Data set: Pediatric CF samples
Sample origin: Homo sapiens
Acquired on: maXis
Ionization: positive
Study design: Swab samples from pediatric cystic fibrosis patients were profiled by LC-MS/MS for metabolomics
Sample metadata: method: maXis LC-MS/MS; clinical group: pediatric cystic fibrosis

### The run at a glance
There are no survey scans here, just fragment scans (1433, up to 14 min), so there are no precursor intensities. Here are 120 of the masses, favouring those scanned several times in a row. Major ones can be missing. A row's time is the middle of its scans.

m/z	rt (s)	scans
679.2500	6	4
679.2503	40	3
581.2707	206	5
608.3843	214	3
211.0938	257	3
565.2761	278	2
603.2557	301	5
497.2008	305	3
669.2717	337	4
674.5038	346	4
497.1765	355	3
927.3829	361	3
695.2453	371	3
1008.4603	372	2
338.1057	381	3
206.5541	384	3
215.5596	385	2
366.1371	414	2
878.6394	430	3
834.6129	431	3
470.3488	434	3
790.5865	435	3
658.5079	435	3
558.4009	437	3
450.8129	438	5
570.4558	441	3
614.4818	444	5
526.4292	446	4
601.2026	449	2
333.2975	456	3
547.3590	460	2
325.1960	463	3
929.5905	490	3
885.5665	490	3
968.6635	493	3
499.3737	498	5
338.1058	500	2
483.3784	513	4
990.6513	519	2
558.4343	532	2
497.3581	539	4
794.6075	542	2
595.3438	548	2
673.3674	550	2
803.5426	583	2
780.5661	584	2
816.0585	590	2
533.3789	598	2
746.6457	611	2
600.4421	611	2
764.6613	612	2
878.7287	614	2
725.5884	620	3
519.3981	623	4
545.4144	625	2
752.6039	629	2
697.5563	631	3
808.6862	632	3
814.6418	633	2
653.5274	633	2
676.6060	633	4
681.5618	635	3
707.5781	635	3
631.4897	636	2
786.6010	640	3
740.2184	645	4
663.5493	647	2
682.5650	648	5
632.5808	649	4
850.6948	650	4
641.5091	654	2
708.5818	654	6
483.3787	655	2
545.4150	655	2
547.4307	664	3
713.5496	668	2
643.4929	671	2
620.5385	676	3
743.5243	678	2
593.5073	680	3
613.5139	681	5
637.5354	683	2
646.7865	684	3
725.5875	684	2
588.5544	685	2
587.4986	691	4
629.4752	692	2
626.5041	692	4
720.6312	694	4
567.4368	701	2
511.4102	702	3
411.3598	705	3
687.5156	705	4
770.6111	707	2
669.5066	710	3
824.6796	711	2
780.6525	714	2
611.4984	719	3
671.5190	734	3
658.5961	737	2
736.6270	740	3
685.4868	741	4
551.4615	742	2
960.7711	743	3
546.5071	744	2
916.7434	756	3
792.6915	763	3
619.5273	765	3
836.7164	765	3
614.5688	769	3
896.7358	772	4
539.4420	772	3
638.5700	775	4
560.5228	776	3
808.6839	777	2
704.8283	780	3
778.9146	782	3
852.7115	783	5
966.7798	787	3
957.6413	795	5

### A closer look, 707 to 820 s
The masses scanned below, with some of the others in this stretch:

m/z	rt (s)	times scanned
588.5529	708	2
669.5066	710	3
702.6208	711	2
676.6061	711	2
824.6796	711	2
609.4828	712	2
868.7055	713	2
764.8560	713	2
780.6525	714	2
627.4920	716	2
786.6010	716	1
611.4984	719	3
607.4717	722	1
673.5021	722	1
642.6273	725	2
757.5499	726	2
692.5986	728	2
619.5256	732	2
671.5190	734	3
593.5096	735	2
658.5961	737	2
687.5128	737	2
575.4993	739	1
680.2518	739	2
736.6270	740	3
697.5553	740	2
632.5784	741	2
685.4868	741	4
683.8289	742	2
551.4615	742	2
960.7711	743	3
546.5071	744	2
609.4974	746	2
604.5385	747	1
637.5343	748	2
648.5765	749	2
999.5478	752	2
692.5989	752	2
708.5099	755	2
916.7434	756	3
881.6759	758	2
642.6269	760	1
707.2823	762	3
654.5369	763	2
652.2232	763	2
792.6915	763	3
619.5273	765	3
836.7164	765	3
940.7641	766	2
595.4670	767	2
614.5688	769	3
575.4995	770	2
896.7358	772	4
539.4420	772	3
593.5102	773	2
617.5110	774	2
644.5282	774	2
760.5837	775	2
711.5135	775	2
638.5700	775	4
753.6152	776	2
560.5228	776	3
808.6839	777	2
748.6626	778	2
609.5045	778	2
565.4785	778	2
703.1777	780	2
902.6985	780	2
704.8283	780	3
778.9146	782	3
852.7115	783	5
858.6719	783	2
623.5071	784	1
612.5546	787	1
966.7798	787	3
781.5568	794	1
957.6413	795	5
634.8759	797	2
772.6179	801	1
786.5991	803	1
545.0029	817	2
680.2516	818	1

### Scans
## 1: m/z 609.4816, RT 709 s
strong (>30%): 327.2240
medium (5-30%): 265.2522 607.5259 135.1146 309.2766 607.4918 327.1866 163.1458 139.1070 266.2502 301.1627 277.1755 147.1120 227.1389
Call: By mass alone: 147.1120 C6H15N2O2+.

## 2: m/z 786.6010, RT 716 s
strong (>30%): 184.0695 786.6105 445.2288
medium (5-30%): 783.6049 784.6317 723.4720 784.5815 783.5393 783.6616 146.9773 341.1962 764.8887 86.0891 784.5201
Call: Best ion formula, uncertain: C44H85NO8P+. A better scan would help confirm this.

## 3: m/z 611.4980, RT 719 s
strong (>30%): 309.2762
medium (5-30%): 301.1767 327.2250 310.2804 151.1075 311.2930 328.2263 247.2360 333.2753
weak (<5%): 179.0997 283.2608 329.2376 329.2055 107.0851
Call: Best ion formula, uncertain: C38H68NaO4+. A better scan would help confirm this.
Possible structures for C38H68O4 [M+Na]+ (probability): CCC=CCC=CCC=CCCCCCCCC(=O)OC(CCCCCC)CCCCCCCCCCCCC(=O)O 4% | CCC=CCC=CCC=CCCCCCCCC(=O)OC(CCCCCCCC)CCCCCCCCCCC(=O)O 4% | 5-[(9Z,12Z,15Z)-octadeca-9,12,15-trienoyl]oxyicosanoic acid, CCC=CCC=CCC=CCCCCCCCC(=O)OC(CCCCCCCCCCCCCCC)CCCC(=O)O 4% | CCC=CCC=CCC=CCCCCCCCC(=O)OC(CCCCCCCCCC)CCCCCCCCC(=O)O 3% | CCC=CCC=CCC=CCCCCCCCC(=O)OC(CCCCCCC)CCCCCCCCCCCC(=O)O 3% | not listed 82%
Annotated peaks: 283.2608 = C18H35O2+ | 301.1767 = C17H26NaO3+ | 309.2762 = C18H38NaO2+ | 311.2930 = C20H39O2+ | 333.2753 = C20H38NaO2+

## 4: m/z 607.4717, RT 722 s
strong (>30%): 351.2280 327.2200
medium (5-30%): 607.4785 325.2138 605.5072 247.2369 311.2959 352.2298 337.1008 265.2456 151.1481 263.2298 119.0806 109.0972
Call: By mass alone: 151.1481 C11H19+, 119.0806 C4H11N2O2+.

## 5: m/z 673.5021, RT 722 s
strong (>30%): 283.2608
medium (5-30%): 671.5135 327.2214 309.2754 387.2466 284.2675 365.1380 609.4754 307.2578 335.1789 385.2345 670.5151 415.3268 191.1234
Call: No annotation.

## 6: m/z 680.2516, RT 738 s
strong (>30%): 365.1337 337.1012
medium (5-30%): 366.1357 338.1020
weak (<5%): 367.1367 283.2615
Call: Formula candidates: C30H43NNaO15+, score 0.31.

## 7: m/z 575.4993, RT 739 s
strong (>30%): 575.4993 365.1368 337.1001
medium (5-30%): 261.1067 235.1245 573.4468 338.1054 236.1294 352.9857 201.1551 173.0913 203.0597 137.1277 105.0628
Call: By mass alone: 173.0913 C7H13N2O3+.

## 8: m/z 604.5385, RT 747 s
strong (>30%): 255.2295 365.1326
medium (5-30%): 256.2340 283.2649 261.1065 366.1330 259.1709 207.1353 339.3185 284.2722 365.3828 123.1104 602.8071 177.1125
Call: Not annotated.

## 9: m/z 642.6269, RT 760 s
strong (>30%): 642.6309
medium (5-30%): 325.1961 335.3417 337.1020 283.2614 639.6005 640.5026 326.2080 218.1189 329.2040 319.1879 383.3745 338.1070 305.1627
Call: No confident match or formula.

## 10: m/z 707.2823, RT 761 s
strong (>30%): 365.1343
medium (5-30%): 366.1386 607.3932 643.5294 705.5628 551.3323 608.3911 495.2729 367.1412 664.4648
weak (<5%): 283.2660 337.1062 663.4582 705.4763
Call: Best ion formula, uncertain: C40H44NaO10+. A better scan would help confirm this.
Annotated peaks: 365.1343 = C20H22NaO5+

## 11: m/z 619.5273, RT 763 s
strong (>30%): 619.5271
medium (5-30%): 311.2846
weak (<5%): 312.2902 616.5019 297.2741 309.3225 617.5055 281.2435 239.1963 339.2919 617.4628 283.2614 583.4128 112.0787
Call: Best ion formula, uncertain: C39H71O5+. A better scan would help confirm this.

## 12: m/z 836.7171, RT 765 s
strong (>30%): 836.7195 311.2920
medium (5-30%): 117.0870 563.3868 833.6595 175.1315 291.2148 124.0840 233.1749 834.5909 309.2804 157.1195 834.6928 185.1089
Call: No confident match or formula.

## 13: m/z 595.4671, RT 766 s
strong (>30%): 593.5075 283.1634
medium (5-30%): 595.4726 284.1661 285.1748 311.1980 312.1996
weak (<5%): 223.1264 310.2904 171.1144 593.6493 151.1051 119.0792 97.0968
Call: Best ion formula, uncertain: C39H63O4+. A better scan would help confirm this. Much of the strong signal is not assigned to this ion.

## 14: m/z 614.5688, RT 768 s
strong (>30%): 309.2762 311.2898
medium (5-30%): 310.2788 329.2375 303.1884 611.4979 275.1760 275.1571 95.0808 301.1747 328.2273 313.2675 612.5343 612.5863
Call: Best ion formula, uncertain: C37H76NO5+.

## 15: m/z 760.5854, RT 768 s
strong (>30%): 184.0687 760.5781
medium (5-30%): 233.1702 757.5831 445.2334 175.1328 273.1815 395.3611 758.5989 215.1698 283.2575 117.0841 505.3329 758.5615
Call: Composition C42H83NO8P+; not identified further. A better scan would help confirm this. Much of the strong signal is not assigned to this ion.

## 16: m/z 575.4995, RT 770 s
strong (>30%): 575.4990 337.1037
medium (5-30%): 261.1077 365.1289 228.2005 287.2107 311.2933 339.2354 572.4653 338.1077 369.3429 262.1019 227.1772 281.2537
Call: Best ion formula, uncertain: C35H68NaO4+. Another ion of the same compound would help confirm this.

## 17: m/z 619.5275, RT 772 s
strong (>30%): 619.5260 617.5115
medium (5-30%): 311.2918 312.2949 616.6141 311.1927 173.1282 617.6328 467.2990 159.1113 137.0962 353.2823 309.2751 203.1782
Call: Best ion formula, uncertain: C37H72NaO5+. Another ion of the same compound would help confirm this.

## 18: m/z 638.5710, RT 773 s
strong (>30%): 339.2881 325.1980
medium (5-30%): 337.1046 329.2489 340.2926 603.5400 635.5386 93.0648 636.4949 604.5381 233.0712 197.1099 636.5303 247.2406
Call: Best ion formula, uncertain: C39H76NO5+.

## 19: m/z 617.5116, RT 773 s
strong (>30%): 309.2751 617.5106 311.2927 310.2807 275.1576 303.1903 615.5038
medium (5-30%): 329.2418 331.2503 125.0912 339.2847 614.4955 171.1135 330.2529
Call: Best ion formula, uncertain: C39H69O5+. A better scan would help confirm this. Much of the strong signal is not assigned to this ion.

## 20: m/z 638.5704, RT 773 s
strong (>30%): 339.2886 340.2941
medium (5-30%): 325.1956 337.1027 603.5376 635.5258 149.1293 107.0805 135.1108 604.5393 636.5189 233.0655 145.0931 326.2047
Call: Level 3: DG 18:1_18:1 | C39H72O5 | [M+NH4]+.
Annotated peaks: 339.2886 = C21H39O3+

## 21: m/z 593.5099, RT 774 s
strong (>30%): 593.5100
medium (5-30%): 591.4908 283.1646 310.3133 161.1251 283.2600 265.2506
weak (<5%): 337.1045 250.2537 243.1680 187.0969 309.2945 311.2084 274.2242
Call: Best ion formula, uncertain: C35H70NaO5+. Another ion of the same compound would help confirm this.

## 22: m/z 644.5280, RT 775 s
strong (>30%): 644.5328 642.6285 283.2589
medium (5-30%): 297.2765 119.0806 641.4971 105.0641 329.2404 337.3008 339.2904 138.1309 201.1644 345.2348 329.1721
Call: By mass alone: 119.0806 C4H11N2O2+.

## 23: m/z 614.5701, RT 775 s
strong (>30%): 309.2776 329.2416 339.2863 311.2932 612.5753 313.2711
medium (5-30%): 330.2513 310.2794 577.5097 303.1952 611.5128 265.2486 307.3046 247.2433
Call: Best ion formula, uncertain: C37H76NO5+.

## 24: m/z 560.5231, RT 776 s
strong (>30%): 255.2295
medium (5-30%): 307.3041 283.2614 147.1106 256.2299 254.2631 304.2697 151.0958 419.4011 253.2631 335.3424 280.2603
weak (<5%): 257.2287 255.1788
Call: Composition C33H70NO5+; not identified further. A better scan would help confirm this.

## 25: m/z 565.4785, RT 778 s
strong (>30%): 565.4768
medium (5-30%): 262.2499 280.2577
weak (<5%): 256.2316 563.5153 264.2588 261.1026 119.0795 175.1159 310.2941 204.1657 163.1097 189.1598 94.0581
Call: Composition C33H66NaO5+; not identified further. Another ion of the same compound would help confirm this.

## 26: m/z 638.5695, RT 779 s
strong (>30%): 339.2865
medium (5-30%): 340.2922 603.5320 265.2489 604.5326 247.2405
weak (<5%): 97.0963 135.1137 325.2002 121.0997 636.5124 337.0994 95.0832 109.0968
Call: DG 18:1_18:1, C39H72O5, [M+NH4]+; diacylglycerol by its class-specific fragments. Double-bond positions are not determined.
Annotated peaks: 247.2405 = C18H31+ | 603.5320 = C39H71O4+

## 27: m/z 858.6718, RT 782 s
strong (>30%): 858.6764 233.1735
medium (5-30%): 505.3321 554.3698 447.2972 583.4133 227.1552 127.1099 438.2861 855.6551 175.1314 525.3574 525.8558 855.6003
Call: Unassigned.

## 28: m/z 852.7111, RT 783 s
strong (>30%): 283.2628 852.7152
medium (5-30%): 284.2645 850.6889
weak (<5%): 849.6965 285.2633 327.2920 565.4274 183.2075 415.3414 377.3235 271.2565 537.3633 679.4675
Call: Best ion formula, uncertain: C47H98NO11+.
Possible structures for C47H94O11 [M+NH4]+ (probability): CCCCCCCCCCCCCCCC(=O)OCCOCCOCCOCCOCCOCCOCCOCCOCCOCCCCCCCCCCCCC 50% | not listed 50%
Annotated peaks: 283.2628 = C18H35O2+ | 852.7152 = precursor

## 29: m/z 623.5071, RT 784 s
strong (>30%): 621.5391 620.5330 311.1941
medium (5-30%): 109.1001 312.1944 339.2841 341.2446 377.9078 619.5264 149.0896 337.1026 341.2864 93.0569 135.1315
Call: By mass alone: 109.1001 C8H13+.

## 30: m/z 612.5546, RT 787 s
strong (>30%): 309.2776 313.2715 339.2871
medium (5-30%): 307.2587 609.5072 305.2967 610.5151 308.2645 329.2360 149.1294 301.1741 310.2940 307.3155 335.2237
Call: C37H74NO5+; most likely C37H70O5 as [M+NH4]+. No structure assigned.

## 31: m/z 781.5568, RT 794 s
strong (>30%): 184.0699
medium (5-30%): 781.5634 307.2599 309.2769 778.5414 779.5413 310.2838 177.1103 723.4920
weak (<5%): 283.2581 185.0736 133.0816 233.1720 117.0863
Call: Best ion formula, uncertain: C44H79NO8P+. The selected precursor is its M+1 isotope peak.

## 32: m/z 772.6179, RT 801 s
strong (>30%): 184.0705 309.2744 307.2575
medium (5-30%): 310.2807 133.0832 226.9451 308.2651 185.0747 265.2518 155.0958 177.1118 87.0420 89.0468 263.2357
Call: Best ion formula, uncertain: C44H87NO7P+.

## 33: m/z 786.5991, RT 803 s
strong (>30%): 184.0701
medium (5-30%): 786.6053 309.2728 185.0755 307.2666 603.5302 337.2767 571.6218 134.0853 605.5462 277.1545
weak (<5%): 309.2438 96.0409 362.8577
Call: Composition C44H85NO8P+; not identified further.

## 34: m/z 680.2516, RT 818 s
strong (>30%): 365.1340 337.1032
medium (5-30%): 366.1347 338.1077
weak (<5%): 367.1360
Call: Formula candidates: C30H43NNaO15+, score 0.09.

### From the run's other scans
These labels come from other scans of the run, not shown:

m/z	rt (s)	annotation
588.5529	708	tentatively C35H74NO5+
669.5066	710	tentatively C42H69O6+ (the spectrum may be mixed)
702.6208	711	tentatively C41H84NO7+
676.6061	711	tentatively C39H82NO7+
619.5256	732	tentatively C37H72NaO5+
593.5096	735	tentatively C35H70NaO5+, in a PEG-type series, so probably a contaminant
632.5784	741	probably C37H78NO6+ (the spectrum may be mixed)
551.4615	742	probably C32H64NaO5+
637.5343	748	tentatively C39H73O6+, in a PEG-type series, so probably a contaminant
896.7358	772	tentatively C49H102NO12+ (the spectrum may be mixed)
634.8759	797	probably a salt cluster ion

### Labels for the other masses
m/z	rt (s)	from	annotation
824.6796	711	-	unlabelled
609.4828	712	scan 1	unlabelled
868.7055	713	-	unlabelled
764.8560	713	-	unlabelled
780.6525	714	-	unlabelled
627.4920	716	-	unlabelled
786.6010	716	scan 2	tentatively C44H85NO8P+
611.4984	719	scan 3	tentatively C38H68NaO4+
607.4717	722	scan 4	unlabelled
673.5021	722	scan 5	unlabelled
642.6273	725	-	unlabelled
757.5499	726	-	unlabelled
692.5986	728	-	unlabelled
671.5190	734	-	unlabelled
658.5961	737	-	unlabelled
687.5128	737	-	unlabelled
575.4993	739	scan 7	unlabelled
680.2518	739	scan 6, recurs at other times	unlabelled (perhaps background, or a peak's tail)
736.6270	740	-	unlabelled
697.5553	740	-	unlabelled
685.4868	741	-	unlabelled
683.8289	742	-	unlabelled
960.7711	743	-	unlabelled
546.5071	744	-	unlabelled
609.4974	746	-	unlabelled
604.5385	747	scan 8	unlabelled
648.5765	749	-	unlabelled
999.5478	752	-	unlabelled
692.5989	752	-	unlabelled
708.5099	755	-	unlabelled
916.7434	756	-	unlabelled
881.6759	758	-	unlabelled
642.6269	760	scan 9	unlabelled
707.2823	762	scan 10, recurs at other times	tentatively C40H44NaO10+ (perhaps background, or a peak's tail)
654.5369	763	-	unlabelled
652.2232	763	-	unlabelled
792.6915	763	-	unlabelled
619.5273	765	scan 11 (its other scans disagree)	tentatively C39H71O5+
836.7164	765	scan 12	unlabelled
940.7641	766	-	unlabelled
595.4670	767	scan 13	tentatively C39H63O4+ (the spectrum may be mixed)
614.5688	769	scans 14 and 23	tentatively C37H76NO5+
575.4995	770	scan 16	tentatively C35H68NaO4+
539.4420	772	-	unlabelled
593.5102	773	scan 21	tentatively C35H70NaO5+, in a PEG-type series, so probably a contaminant
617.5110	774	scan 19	tentatively C39H69O5+ (the spectrum may be mixed)
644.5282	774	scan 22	unlabelled
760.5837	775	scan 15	probably C42H83NO8P+ (the spectrum may be mixed)
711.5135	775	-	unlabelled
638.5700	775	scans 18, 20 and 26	DG 18:1_18:1, C39H72O5 [M+NH4]+
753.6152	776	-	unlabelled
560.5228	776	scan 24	probably C33H70NO5+
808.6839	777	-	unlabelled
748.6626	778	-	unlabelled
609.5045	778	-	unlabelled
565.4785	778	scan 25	probably C33H66NaO5+
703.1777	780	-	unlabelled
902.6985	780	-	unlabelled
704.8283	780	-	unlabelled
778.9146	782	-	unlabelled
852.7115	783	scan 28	tentatively C47H98NO11+
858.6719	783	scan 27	unlabelled
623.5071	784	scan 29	unlabelled
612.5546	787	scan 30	probably C37H70O5 [M+NH4]+
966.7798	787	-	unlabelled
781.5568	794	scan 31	perhaps an isotope peak of C44H79NO8P+
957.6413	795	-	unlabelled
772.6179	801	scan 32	tentatively C44H87NO7P+
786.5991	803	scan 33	probably C44H85NO8P+
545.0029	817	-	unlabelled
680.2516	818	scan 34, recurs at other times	unlabelled (perhaps background, or a peak's tail)